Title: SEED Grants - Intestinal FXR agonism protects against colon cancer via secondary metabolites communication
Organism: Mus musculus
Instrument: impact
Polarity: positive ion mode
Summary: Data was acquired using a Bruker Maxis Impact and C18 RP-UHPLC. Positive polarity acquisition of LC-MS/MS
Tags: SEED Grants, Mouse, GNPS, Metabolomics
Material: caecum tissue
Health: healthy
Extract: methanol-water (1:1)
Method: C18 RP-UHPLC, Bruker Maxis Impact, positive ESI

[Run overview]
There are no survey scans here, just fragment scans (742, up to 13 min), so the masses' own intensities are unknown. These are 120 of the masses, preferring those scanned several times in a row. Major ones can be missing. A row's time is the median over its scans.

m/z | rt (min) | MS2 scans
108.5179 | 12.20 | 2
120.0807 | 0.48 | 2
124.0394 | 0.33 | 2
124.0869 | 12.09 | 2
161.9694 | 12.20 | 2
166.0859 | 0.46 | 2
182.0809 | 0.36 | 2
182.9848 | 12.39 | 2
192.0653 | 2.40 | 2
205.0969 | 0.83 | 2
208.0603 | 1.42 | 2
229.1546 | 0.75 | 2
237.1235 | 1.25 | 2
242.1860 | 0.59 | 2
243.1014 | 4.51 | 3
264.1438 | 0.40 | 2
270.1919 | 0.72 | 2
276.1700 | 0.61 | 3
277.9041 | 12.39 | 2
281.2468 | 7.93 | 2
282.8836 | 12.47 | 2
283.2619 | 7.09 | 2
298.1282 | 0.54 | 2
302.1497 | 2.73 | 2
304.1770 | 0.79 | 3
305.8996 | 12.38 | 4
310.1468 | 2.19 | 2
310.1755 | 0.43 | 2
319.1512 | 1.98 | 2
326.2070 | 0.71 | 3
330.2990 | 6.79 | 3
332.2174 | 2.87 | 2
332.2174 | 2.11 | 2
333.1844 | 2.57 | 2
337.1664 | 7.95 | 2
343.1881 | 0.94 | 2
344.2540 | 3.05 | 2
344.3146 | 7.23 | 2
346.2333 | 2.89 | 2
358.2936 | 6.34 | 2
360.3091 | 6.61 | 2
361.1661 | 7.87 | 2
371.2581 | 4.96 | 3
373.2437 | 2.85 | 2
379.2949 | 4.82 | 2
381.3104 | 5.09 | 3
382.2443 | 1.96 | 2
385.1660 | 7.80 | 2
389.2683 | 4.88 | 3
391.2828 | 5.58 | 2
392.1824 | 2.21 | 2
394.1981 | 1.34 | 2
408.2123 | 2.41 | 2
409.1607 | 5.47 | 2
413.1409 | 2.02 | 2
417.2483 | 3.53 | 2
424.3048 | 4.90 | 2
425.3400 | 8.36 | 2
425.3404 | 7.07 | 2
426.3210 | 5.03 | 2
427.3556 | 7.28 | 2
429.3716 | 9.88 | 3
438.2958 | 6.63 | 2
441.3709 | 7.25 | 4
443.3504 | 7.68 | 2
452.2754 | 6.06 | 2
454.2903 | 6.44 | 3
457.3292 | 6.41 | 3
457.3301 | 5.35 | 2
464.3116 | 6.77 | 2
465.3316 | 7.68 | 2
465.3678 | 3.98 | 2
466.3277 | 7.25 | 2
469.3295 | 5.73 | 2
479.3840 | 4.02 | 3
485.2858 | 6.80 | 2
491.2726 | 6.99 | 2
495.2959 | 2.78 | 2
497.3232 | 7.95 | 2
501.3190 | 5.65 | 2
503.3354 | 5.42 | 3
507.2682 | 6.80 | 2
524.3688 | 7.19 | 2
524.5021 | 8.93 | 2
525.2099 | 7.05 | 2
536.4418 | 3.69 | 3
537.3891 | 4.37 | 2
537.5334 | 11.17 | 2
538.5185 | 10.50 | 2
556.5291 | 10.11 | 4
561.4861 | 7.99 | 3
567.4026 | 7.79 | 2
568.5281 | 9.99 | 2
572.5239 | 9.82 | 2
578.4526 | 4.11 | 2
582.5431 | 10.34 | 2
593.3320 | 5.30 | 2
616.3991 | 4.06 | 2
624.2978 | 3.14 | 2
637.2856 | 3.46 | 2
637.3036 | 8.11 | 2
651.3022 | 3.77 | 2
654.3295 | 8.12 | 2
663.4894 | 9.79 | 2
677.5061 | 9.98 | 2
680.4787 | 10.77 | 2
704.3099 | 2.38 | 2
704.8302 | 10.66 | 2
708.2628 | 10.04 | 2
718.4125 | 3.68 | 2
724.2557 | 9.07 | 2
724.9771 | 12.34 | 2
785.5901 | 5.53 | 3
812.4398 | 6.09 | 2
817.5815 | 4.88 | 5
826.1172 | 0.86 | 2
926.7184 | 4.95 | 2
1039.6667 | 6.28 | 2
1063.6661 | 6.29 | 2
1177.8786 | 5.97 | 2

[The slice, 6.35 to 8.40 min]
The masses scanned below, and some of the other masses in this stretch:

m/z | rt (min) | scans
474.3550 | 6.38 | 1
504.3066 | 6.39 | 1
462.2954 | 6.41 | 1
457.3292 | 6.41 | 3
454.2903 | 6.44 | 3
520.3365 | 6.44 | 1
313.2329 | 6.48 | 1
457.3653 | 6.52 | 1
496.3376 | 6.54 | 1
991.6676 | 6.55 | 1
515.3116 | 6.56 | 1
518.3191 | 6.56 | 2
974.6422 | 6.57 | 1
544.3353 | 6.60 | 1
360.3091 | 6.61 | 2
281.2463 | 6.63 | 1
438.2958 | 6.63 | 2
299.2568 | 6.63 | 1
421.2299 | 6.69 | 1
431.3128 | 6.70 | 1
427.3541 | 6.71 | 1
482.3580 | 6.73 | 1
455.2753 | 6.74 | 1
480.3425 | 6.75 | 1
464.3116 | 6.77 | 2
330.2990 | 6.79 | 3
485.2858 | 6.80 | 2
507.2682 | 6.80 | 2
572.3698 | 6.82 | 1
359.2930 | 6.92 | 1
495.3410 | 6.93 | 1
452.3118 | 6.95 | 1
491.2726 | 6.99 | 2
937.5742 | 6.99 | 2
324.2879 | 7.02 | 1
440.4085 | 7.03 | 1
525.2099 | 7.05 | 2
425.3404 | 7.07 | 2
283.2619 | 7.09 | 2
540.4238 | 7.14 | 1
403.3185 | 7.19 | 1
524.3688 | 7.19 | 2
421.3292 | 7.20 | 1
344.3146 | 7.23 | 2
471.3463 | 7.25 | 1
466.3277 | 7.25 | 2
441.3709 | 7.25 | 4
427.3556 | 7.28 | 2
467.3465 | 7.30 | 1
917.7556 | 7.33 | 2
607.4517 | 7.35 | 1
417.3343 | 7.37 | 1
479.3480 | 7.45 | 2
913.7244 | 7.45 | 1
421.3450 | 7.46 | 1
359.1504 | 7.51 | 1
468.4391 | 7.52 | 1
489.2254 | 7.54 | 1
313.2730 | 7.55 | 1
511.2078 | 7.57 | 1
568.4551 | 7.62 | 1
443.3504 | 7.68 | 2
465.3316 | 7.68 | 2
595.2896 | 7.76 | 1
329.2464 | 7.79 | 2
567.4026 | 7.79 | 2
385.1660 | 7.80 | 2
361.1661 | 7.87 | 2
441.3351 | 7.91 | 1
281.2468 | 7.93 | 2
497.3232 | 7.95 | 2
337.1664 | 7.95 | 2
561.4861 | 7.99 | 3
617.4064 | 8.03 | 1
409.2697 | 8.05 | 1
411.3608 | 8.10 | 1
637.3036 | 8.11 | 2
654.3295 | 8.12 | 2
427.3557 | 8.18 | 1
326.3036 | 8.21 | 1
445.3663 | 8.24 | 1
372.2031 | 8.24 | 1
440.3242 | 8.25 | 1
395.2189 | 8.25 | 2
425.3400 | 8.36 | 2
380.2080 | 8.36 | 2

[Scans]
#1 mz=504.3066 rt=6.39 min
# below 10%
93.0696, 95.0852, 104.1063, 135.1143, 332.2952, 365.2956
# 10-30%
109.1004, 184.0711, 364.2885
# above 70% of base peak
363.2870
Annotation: The ion is C25H47NO7P+. Confidence 1.00. Class: Glycerophospholipids.
Assigned peaks:
- 93.0696 = C7H9+
- 95.0852 = C7H11+
- 104.1063 = C5H14NO+
- 109.1004 = C8H13+
- 332.2952 = C22H38NO+
- 363.2870 = C23H39O3+

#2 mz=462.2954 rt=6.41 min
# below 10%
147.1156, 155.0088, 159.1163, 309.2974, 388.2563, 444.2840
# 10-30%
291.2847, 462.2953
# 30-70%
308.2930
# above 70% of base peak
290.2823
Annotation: Probably LPE O-18:3, C23H44NO6P, as [M+H]+. Confidence 0.85.
Assigned peaks:
- 147.1156 = C11H15+
- 155.0088 = C3H8O5P+
- 159.1163 = C12H15+
- 290.2823 = C20H36N+
- 308.2930 = C20H38NO+
- 444.2840 = C23H43NO5P+ (H2O lost)
- 462.2953 = precursor

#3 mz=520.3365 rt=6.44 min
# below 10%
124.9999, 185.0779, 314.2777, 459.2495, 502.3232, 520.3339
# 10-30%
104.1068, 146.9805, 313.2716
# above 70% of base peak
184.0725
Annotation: A weak lead: LPC 18:2, C26H50NO7P, [M+H]+. Confidence 0.54.
Assigned peaks:
- 104.1068 = C5H14NO+
- 124.9999 = C2H6O4P+
- 184.0725 = C5H15NO4P+
- 313.2716 = C19H37O3+
- 520.3339 = precursor

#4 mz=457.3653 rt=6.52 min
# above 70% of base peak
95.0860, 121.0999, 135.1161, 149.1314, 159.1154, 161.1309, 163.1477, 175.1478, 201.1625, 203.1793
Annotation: Ion C30H49O3+, likely [M+H]+ of C30H48O3; structure open. Confidence 0.73. Class: Prenol lipids.
Assigned peaks:
- 95.0860 = C7H11+
- 121.0999 = C9H13+
- 135.1161 = C10H15+
- 149.1314 = C11H17+
- 159.1154 = C12H15+
- 161.1309 = C12H17+
- 163.1477 = C12H19+
- 175.1478 = C13H19+
- 201.1625 = C15H21+
- 203.1793 = C15H23+

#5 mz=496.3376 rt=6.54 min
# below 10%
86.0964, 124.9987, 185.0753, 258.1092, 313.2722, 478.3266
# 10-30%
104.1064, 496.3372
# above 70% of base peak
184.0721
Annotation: Lipid: LPC 16:0 (C24H50NO7P, [M+H]+).
Assigned peaks:
- 104.1064 = C5H14NO+
- 124.9987 = C2H6O4P+
- 184.0721 = C5H15NO4P+
- 313.2722 = C19H37O3+
- 496.3372 = precursor

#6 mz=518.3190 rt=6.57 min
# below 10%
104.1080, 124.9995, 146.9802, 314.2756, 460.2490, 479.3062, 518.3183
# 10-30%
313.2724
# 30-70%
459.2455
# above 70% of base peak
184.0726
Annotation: Appears at about the same time as scan 5, and the two masses fit one molecule, C24H50NO7P, as [M+H]+ there and [M+Na]+ here. The ion is then C24H50NNaO7P+.
Assigned peaks:
- 104.1080 = C5H14NO+
- 146.9802 = C2H5NaO4P+
- 313.2724 = C19H37O3+
- 459.2455 = C21H41NaO7P+ (C3H9N lost)
- 518.3183 = precursor

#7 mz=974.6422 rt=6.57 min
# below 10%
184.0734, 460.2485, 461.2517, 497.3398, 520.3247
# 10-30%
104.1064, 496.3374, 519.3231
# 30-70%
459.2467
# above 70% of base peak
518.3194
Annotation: The ion is C48H98NO14P2+. Another ion of the same compound would help confirm this. Confidence 0.91.
Assigned peaks:
- 104.1064 = C5H14NO+
- 184.0734 = C5H15NO4P+

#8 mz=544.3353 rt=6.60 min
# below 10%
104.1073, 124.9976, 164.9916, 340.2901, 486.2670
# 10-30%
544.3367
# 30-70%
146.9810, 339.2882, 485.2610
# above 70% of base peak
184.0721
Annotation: The ion is C26H52NNaO7P+. Confidence 0.95. Class: Glycerophospholipids.
Assigned peaks:
- 146.9810 = C2H5NaO4P+
- 164.9916 = C2H7NaO5P+
- 485.2610 = C23H43NaO7P+ (C3H9N lost)
- 544.3367 = precursor

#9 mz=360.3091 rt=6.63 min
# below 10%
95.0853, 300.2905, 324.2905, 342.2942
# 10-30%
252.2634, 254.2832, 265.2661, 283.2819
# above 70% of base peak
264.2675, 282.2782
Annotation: A weak lead: Cer 20:0;O3, C20H41NO4, [M+H]+. Confidence 0.68.
Assigned peaks:
- 95.0853 = C7H11+
- 254.2832 = C17H36N+
- 264.2675 = C18H34N+
- 282.2782 = C18H36NO+ (C2H6O3 lost)
- 300.2905 = C18H38NO2+ (C2H4O2 lost)
- 324.2905 = C20H38NO2+ (2 H2O lost)

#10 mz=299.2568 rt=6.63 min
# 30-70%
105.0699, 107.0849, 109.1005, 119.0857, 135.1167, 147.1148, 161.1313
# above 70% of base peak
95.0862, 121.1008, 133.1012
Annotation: A weak lead: FA 18:1;O, C18H34O3, [M+H]+. Confidence 0.50.
Assigned peaks:
- 95.0862 = C7H11+
- 105.0699 = C8H9+
- 107.0849 = C8H11+
- 109.1005 = C8H13+
- 119.0857 = C9H11+
- 121.1008 = C9H13+
- 133.1012 = C10H13+
- 135.1167 = C10H15+
- 161.1313 = C12H17+

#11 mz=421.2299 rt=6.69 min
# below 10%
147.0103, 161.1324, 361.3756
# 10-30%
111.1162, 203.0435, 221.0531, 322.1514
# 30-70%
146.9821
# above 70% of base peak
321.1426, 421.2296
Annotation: [M+Na]+ of C18H39O7P, probably Tri(butoxyethyl)phosphate, CCCCOCCOP(=O)(OCCOCCCC)OCCOCCCC. Confidence 0.73. Class: Organic phosphoric acids and derivatives.
Assigned peaks:
- 111.1162 = C8H15+
- 146.9821 = C2H5NaO4P+
- 161.1324 = C12H17+
- 203.0435 = C6H13NaO4P+
- 221.0531 = C6H15NaO5P+
- 321.1426 = C12H27NaO6P+
- 421.2296 = precursor
Candidates for C18H39O7P [M+Na]+, with the chance of each:
- Tri(butoxyethyl)phosphate, CCCCOCCOP(=O)(OCCOCCCC)OCCOCCCC (77%)
- tris[2-(2-methylpropoxy)ethyl] phosphate, CC(C)COCCOP(=O)(OCCOCC(C)C)OCCOCC(C)C (7%)
- something else (16%)

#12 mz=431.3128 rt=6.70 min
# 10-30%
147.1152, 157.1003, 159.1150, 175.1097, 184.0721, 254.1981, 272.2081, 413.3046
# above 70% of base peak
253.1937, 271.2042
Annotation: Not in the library, but it fragments like diosgenin (CC1CCC2(OC1)OC1CC3C4CC=C5CC(O)CCC5(C)C4CCC3(C)C1C2C) offset by +15.9949 = +O. So [M+H]+ of C27H42O4. Likely change: an extra oxygen (hydroxylated or oxidized form). The formula is firmer than the structure.
Assigned peaks:
- 157.1003 = C12H13+
- 253.1937 = C19H25+
- 271.2042 = C19H27O+

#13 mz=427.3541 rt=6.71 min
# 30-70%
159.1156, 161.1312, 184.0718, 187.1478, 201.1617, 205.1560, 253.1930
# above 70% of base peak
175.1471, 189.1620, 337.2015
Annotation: Unknown.

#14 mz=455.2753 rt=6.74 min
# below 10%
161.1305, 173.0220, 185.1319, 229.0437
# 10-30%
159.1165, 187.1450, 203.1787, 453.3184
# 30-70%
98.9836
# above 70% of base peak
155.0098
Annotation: Fragments with one fitting formula: 159.1165 C12H15+.

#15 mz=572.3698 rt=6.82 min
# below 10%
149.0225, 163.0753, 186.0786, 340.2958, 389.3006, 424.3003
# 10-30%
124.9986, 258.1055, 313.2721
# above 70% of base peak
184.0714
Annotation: Ion C30H55NO7P+, likely [M+H]+ of C30H54NO7P; structure open. Confidence 0.97. Class: Glycerophospholipids.
Assigned peaks:
- 124.9986 = C2H6O4P+
- 149.0225 = C8H5O3+
- 163.0753 = C10H11O2+
- 313.2721 = C19H37O3+

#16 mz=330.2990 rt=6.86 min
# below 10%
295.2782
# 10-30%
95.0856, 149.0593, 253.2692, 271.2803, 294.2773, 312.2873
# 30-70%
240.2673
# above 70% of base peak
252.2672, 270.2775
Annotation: Probably Cer 19:0;O2, C19H39NO3, as [M+H]+. Confidence 0.79.
Assigned peaks:
- 95.0856 = C7H11+
- 240.2673 = C16H34N+ (C3H6O3 lost)
- 252.2672 = C17H34N+ (C2H6O3 lost)
- 270.2775 = C17H36NO+ (C2H4O2 lost)
- 294.2773 = C19H36NO+ (2 H2O lost)
- 312.2873 = C19H38NO2+ (H2O lost)

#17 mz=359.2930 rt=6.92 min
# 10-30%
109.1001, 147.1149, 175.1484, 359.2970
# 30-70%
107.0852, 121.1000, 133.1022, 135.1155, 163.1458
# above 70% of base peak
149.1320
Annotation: Tentatively Lithocholic acid, CC(CCC(=O)O)C1CCC2C3CCC4CC(O)CCC4(C)C3CCC12C or a related isomer (C24H40O3, [M+H-H2O]+). Confidence 0.53. Class: Steroids and steroid derivatives.
Assigned peaks:
- 107.0852 = C8H11+
- 109.1001 = C8H13+
- 121.1000 = C9H13+
- 133.1022 = C10H13+
- 135.1155 = C10H15+
- 149.1320 = C11H17+
- 175.1484 = C13H19+
- 359.2970 = precursor
Candidates for C24H40O3 [M+H-H2O]+, with the chance of each:
- Lithocholic acid, CC(CCC(=O)O)C1CCC2C3CCC4CC(O)CCC4(C)C3CCC12C (46%)
- CC(CCC(=O)O)C1CCC2C3CCC4CCCC(O)C4(C)C3CCC12C (4%)
- CC(CCC1CCC2C3CCC4CC(O)CCC4(C)C3CCC12C)C(=O)O (3%)
- something else (47%)

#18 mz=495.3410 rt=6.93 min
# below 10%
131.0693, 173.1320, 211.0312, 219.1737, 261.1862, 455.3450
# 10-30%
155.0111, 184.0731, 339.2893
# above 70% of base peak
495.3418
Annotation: Fragments with one fitting formula: 173.1320 C13H17+.

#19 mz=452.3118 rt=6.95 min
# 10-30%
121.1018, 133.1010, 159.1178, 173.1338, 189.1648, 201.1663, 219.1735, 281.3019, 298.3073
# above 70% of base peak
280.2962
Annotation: Fragments with one fitting formula: 133.1010 C10H13+, 121.1018 C9H13+.

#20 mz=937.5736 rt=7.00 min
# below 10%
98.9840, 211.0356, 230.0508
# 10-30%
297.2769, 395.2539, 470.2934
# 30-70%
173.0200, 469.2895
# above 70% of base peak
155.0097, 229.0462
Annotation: Best ion formula, uncertain: C44H91O16P2+. Confidence 0.57.
Assigned peaks:
- 98.9840 = H4O4P+
- 155.0097 = C3H8O5P+
- 173.0200 = C3H10O6P+
- 211.0356 = C6H12O6P+
- 229.0462 = C6H14O7P+
- 297.2769 = C19H37O2+
- 395.2539 = C19H40O6P+

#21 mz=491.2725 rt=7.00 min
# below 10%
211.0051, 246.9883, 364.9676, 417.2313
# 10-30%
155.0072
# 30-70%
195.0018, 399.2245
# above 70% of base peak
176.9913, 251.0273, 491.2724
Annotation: A weak lead: LPG O-16:1, C22H45O8P, [M+Na]+. Confidence 0.68.
Assigned peaks:
- 176.9913 = C3H7NaO5P+
- 195.0018 = C3H9NaO6P+
- 251.0273 = C6H13NaO7P+
- 399.2245 = C19H37NaO5P+ (C3H8O3 lost)
- 491.2724 = precursor

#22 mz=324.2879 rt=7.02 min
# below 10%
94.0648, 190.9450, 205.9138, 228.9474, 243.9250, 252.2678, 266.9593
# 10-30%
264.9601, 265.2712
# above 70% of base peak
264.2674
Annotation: The ion is C20H38NO2+. Confidence 0.96.
Assigned peaks:
- 94.0648 = C6H8N+
- 252.2678 = C17H34N+ (C3H4O2 lost)
- 264.2674 = C18H34N+ (C2H4O2 lost)

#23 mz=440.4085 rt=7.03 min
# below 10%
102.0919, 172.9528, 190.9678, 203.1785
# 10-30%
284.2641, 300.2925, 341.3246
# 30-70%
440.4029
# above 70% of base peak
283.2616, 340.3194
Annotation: Ion C27H54NO3+, likely [M+H]+ of C27H53NO3; structure open. Confidence 0.91. Class: Fatty Acyls.
Assigned peaks:
- 102.0919 = C5H12NO+
- 203.1785 = C15H23+
- 283.2616 = C18H35O2+
- 340.3194 = C21H42NO2+
Candidates for C27H53NO3 [M+H]+, with the chance of each:
- CCCCCCCCCCCCCCCC(=O)OCCN1C(C)(C)CC(O)CC1(C)C (in silico) (21%)
- something else (79%)

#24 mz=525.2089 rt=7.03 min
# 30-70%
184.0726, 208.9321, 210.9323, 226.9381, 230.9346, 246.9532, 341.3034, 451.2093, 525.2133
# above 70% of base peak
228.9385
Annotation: Precursor loses C2H2O3 to 451.2093.

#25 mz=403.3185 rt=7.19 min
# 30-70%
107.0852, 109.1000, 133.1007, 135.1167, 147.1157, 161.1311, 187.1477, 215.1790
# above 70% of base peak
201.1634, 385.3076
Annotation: The ion is C26H43O3+. Confidence 1.00. Class: Steroids and steroid derivatives.
Assigned peaks:
- 107.0852 = C8H11+
- 109.1000 = C8H13+
- 133.1007 = C10H13+
- 135.1167 = C10H15+
- 147.1157 = C11H15+
- 161.1311 = C12H17+
- 187.1477 = C14H19+
- 201.1634 = C15H21+
- 215.1790 = C16H23+
- 385.3076 = C26H41O2+ (H2O lost)

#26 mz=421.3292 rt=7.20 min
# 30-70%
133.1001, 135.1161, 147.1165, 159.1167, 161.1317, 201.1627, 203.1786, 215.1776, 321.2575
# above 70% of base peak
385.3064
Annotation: Tentatively CCOC(=O)CCC(C)C1CCC2C3CCC4CC(O)CCC4(C)C3CC(O)C12C or a related isomer (C26H44O4, [M+H]+). Confidence 0.63. Class: Steroids and steroid derivatives.
Assigned peaks:
- 133.1001 = C10H13+
- 135.1161 = C10H15+
- 147.1165 = C11H15+
- 159.1167 = C12H15+
- 161.1317 = C12H17+
- 201.1627 = C15H21+
- 203.1786 = C15H23+
- 215.1776 = C16H23+
- 321.2575 = C24H33+
- 385.3064 = C26H41O2+ (2 H2O lost)
Candidates for C26H44O4 [M+H]+, with the chance of each:
- CCOC(=O)CCC(C)C1CCC2C3CCC4CC(O)CCC4(C)C3CC(O)C12C (18%)
- CCOC(=O)CCC(C)C1CCC2C3CC(O)C4CC(O)CCC4(C)C3CCC12C (6%)
- CCOC(=O)CCC(C)C1CCC2C3C(O)CC4CC(O)CCC4(C)C3CCC12C (5%)
- something else (71%)

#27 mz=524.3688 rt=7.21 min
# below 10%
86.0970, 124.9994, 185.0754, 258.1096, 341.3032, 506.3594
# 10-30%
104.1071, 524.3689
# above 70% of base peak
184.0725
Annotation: Fragments are those of a lysophosphatidylcholine. Mass fits LPC 18:0, C26H54NO7P, as [M+H]+.
Assigned peaks:
- 104.1071 = C5H14NO+
- 124.9994 = C2H6O4P+
- 184.0725 = C5H15NO4P+
- 341.3032 = C21H41O3+
- 506.3594 = C26H53NO6P+ (H2O lost)
- 524.3689 = precursor

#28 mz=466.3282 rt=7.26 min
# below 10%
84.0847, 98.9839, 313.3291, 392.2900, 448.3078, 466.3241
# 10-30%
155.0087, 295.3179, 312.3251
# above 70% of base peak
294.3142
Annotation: Ion C23H49NO6P+, likely [M+H]+ of C23H48NO6P; structure open. Confidence 0.97. Class: Glycerophospholipids.
Assigned peaks:
- 98.9839 = H4O4P+
- 294.3142 = C20H40N+
- 312.3251 = C20H42NO+
- 392.2900 = C20H43NO4P+ (C3H6O2 lost)
- 466.3241 = precursor
Candidates for C23H48NO6P [M+H]+, with the chance of each:
- CCCCCCCCC=CCCCCCCCCNCCOP(=O)(O)OCC(O)CO (in silico) (9%)
- something else (91%)

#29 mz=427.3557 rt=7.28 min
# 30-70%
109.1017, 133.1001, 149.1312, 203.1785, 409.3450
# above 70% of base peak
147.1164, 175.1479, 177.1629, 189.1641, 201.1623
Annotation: The ion is C29H47O2+. Confidence 1.00.
Assigned peaks:
- 109.1017 = C8H13+
- 133.1001 = C10H13+
- 147.1164 = C11H15+
- 149.1312 = C11H17+
- 175.1479 = C13H19+
- 177.1629 = C13H21+
- 189.1641 = C14H21+
- 201.1623 = C15H21+
- 203.1785 = C15H23+
- 409.3450 = C29H45O+ (H2O lost)

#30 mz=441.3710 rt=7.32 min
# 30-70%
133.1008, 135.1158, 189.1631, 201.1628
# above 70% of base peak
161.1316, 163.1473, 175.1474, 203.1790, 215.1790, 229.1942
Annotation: [M+H]+, C30H48O2, C1C2C3=CCC4C5(C)CCC(O)C(C)(CO)C5CCC4(C)C3(C)CCC2(C)C=CC1(C)C, Soyaspongenol C [level 2]. Compound class: Lipids and lipid-like molecules > Prenol lipids.
Assigned peaks:
- 133.1008 = C10H13+
- 135.1158 = C10H15+
- 161.1316 = C12H17+
- 163.1473 = C12H19+
- 175.1474 = C13H19+
- 189.1631 = C14H21+
- 201.1628 = C15H21+
- 203.1790 = C15H23+
- 215.1790 = C16H23+
- 229.1942 = C17H25+

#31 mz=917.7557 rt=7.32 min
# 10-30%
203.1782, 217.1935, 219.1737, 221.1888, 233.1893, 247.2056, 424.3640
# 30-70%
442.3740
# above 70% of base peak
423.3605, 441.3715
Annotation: The ion is C60H101O6+. Confidence 0.97. Class: Prenol lipids.
Assigned peaks:
- 203.1782 = C15H23+
- 217.1935 = C16H25+
- 219.1737 = C15H23O+
- 221.1888 = C15H25O+
- 233.1893 = C16H25O+
- 247.2056 = C17H27O+
- 423.3605 = C30H47O+
- 441.3715 = C30H49O2+

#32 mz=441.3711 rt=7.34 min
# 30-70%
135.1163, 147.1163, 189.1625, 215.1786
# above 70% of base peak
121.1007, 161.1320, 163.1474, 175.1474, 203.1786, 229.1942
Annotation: C30H48O2, seen as [M+H]+. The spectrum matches Soyaspongenol C, CC1(C)C=CC2(C)CCC3(C)C(=CCC4C5(C)CCC(O)C(C)(CO)C5CCC43C)C2C1 (MSI level 2). Compound class: Lipids and lipid-like molecules > Prenol lipids.
Assigned peaks:
- 121.1007 = C9H13+
- 135.1163 = C10H15+
- 147.1163 = C11H15+
- 161.1320 = C12H17+
- 163.1474 = C12H19+
- 175.1474 = C13H19+
- 189.1625 = C14H21+
- 203.1786 = C15H23+
- 215.1786 = C16H23+
- 229.1942 = C17H25+

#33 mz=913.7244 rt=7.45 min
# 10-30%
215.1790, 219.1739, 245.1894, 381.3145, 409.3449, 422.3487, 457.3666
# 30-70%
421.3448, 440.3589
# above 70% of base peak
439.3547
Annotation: The ion is C60H97O6+. Confidence 0.93. Class: Prenol lipids.
Assigned peaks:
- 215.1790 = C16H23+
- 219.1739 = C15H23O+
- 245.1894 = C17H25O+
- 381.3145 = C27H41O+
- 409.3449 = C29H45O+
- 421.3448 = C30H45O+
- 439.3547 = C30H47O2+
- 457.3666 = C30H49O3+

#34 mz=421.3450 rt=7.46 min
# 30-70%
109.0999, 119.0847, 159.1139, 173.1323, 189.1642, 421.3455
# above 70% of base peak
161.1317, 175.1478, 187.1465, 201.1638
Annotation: The ion is C30H45O+. Confidence 0.95.
Assigned peaks:
- 109.0999 = C8H13+
- 119.0847 = C9H11+
- 161.1317 = C12H17+
- 173.1323 = C13H17+
- 175.1478 = C13H19+
- 187.1465 = C14H19+
- 189.1642 = C14H21+
- 201.1638 = C15H21+
- 421.3455 = precursor

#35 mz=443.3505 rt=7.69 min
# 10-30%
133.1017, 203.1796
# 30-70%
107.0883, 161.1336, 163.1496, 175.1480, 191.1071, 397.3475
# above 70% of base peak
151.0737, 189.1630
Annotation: The ion is C29H47O3+. Confidence 0.94.
Assigned peaks:
- 133.1017 = C10H13+
- 151.0737 = C9H11O2+
- 175.1480 = C13H19+
- 189.1630 = C14H21+
- 191.1071 = C12H15O2+
- 203.1796 = C15H23+
- 397.3475 = C28H45O+ (CH2O2 lost)

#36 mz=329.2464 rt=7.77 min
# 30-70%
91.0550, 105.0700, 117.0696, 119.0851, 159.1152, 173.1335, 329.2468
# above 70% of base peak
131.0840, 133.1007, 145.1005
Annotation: C22H32O2, [M+H]+: FA 22:6 or an isomer (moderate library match). Compound class: fatty acid.
Assigned peaks:
- 91.0550 = C7H7+
- 105.0700 = C8H9+
- 117.0696 = C9H9+
- 119.0851 = C9H11+
- 131.0840 = C10H11+
- 133.1007 = C10H13+
- 145.1005 = C11H13+
- 159.1152 = C12H15+
- 329.2468 = precursor

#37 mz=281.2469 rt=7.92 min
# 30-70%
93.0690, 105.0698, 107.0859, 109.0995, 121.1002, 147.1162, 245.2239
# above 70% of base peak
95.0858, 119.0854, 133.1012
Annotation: The ion is C18H33O2+. Confidence 1.00. Class: Fatty Acyls.
Assigned peaks:
- 93.0690 = C7H9+
- 95.0858 = C7H11+
- 105.0698 = C8H9+
- 107.0859 = C8H11+
- 119.0854 = C9H11+
- 121.1002 = C9H13+
- 133.1012 = C10H13+
- 147.1162 = C11H15+
- 245.2239 = C18H29+ (2 H2O lost)

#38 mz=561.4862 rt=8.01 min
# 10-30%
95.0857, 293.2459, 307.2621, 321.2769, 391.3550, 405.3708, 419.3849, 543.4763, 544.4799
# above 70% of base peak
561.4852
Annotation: The ion is C36H65O4+. Confidence 0.99. Class: Fatty Acyls.
Assigned peaks:
- 95.0857 = C7H11+
- 293.2459 = C19H33O2+
- 307.2621 = C20H35O2+
- 321.2769 = C21H37O2+
- 391.3550 = C26H47O2+
- 405.3708 = C27H49O2+
- 419.3849 = C28H51O2+
- 543.4763 = C36H63O3+ (H2O lost)
- 561.4852 = precursor

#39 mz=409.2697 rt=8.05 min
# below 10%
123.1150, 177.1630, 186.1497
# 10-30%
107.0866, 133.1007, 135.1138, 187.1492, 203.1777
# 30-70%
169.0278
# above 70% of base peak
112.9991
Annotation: Best ion formula, uncertain: C25H38NaO3+. Another ion of the same compound would help confirm this. Confidence 0.54.
Assigned peaks:
- 133.1007 = C10H13+
- 177.1630 = C13H21+
- 187.1492 = C14H19+

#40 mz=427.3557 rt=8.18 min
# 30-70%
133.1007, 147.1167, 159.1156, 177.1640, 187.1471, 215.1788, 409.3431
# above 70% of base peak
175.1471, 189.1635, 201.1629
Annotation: The ion is C29H47O2+. Confidence 1.00.
Assigned peaks:
- 133.1007 = C10H13+
- 147.1167 = C11H15+
- 159.1156 = C12H15+
- 175.1471 = C13H19+
- 177.1640 = C13H21+
- 187.1471 = C14H19+
- 189.1635 = C14H21+
- 201.1629 = C15H21+
- 215.1788 = C16H23+
- 409.3431 = C29H45O+ (H2O lost)

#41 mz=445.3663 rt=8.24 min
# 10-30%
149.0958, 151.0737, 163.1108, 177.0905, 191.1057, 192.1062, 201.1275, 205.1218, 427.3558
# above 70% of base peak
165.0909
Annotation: The ion is C29H49O3+. Confidence 1.00. Class: Prenol lipids.
Assigned peaks:
- 149.0958 = C10H13O+
- 163.1108 = C11H15O+
- 165.0909 = C10H13O2+
- 177.0905 = C11H13O2+
- 191.1057 = C12H15O2+
- 201.1275 = C14H17O+
- 205.1218 = C13H17O2+
- 427.3558 = C29H47O2+ (H2O lost)

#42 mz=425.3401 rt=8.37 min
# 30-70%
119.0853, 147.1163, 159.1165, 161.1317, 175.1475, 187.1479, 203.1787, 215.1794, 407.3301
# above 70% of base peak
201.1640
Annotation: The ion is C29H45O2+. Confidence 1.00.
Assigned peaks:
- 119.0853 = C9H11+
- 147.1163 = C11H15+
- 159.1165 = C12H15+
- 161.1317 = C12H17+
- 175.1475 = C13H19+
- 187.1479 = C14H19+
- 201.1640 = C15H21+
- 203.1787 = C15H23+
- 215.1794 = C16H23+
- 407.3301 = C29H43O+ (H2O lost)

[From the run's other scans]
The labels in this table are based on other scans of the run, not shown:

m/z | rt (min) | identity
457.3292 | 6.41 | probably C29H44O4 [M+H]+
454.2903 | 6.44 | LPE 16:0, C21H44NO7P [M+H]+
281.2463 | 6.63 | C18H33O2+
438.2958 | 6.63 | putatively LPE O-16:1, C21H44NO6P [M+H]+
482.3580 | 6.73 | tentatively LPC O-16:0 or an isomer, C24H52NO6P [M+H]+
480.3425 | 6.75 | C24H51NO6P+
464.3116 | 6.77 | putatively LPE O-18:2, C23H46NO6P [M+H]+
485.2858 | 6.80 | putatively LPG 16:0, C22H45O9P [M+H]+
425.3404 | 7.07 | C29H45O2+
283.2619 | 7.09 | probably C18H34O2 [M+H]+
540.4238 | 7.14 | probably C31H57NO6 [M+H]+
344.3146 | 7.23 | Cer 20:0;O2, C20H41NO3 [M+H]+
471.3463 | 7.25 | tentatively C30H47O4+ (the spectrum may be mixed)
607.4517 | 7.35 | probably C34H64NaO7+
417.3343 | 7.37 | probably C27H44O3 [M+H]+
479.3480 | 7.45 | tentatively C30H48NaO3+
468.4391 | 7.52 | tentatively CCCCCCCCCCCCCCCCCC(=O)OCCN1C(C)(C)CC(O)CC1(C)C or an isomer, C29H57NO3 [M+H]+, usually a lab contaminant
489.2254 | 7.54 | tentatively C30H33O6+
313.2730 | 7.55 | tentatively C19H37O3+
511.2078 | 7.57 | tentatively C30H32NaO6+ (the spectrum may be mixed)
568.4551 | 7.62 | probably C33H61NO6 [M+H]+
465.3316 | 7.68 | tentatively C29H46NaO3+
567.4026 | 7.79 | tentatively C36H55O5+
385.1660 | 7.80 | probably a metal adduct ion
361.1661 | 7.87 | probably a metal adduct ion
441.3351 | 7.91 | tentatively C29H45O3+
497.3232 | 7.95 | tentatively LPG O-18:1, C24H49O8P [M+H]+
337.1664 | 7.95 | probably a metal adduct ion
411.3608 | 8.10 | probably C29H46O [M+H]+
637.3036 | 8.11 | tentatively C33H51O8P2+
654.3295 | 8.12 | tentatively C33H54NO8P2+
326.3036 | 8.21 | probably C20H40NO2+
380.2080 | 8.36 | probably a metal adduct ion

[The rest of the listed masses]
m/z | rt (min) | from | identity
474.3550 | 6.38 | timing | probably [M+NH4]+ of the molecule that gives 457.3292 (C29H44O4)
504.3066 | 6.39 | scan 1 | C25H47NO7P+
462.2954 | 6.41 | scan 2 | likely LPE O-18:3, C23H44NO6P [M+H]+
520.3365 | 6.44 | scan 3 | tentatively LPC 18:2, C26H50NO7P [M+H]+
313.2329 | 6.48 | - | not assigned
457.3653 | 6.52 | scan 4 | probably C30H48O3 [M+H]+
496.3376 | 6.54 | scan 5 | LPC 16:0, C24H50NO7P [M+H]+
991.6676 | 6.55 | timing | probably [2M+H]+ of the molecule that gives 496.3376 (LPC 16:0)
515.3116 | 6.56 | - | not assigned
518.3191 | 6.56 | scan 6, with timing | probably [M+Na]+ of the molecule that gives 496.3376 (LPC 16:0)
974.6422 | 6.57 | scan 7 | probably C48H98NO14P2+
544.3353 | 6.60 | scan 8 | C26H52NNaO7P+
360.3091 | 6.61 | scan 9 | tentatively Cer 20:0;O3, C20H41NO4 [M+H]+
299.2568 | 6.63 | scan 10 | tentatively FA 18:1;O, C18H34O3 [M+H]+
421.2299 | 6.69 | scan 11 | likely Tri(butoxyethyl)phosphate, C18H39O7P [M+Na]+, usually a lab contaminant
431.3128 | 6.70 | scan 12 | probably C27H42O4 [M+H]+
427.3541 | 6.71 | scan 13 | not assigned
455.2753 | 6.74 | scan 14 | not assigned
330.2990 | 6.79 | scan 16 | likely Cer 19:0;O2, C19H39NO3 [M+H]+
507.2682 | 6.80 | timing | probably [M+Na]+ of the molecule that gives 485.2858 (putatively LPG 16:0)
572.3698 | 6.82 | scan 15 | probably C30H54NO7P [M+H]+
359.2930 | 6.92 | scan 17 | tentatively Lithocholic acid or an isomer, C24H40O3 [M+H-H2O]+
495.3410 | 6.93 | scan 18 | not assigned
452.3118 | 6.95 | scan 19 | not assigned
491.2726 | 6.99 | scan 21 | tentatively LPG O-16:1, C22H45O8P [M+Na]+
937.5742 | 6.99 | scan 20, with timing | probably [2M+H]+ of the molecule that gives 491.2726 (tentatively LPG O-16:1)
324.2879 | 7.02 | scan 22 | C20H38NO2+
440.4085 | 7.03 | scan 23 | probably C27H53NO3 [M+H]+
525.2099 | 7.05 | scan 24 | not assigned
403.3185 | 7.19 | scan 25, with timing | probably [M+H-H2O]+ of the molecule that gives 421.3292 (C26H44O4)
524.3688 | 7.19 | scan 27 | LPC 18:0, C26H54NO7P [M+H]+
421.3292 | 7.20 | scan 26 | tentatively CCOC(=O)CCC(C)C1CCC2C3CCC4CC(O)CCC4(C)C3CC(O)C12C or an isomer, C26H44O4 [M+H]+
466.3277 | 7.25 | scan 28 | probably C23H48NO6P [M+H]+
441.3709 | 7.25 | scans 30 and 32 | putatively Soyaspongenol C, C30H48O2 [M+H]+
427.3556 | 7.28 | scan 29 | C29H47O2+
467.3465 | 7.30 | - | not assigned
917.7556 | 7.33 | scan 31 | C60H101O6+
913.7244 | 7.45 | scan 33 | C60H97O6+
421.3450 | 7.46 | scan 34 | C30H45O+
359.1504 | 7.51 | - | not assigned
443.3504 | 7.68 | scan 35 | C29H47O3+
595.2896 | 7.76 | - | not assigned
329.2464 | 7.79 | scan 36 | tentatively FA 22:6 or an isomer, C22H32O2 [M+H]+
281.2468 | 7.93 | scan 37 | C18H33O2+
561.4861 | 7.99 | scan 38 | C36H65O4+
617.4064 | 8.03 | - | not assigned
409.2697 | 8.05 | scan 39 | tentatively C25H38NaO3+
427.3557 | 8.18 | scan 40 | C29H47O2+
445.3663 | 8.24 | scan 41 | C29H49O3+
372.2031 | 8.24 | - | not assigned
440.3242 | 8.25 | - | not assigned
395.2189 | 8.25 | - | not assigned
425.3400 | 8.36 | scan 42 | C29H45O2+

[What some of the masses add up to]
- At 6.41 min, 2 masses probably come from one molecule, C29H44O4: 457.3292 [M+H]+ and 474.3550 [M+NH4]+.
- At 6.54 min, 3 masses probably come from one molecule, LPC 16:0 (C24H50NO7P): 496.3376 [M+H]+, 518.3191 [M+Na]+ and 991.6676 [2M+H]+.
- At 6.80 min, 2 masses probably come from one molecule, putatively LPG 16:0 (C22H45O9P): 485.2858 [M+H]+ and 507.2682 [M+Na]+.
- At 6.99 min, 2 masses probably come from one molecule, tentatively LPG O-16:1 (C22H45O8P): 491.2726 [M+Na]+ and 937.5742 [2M+H]+.
- At 7.20 min, 2 masses probably come from one molecule, tentatively CCOC(=O)CCC(C)C1CCC2C3CCC4CC(O)CCC4(C)C3CC(O)C12C or an isomer (C26H44O4): 421.3292 [M+H]+ and 403.3185 [M+H-H2O]+.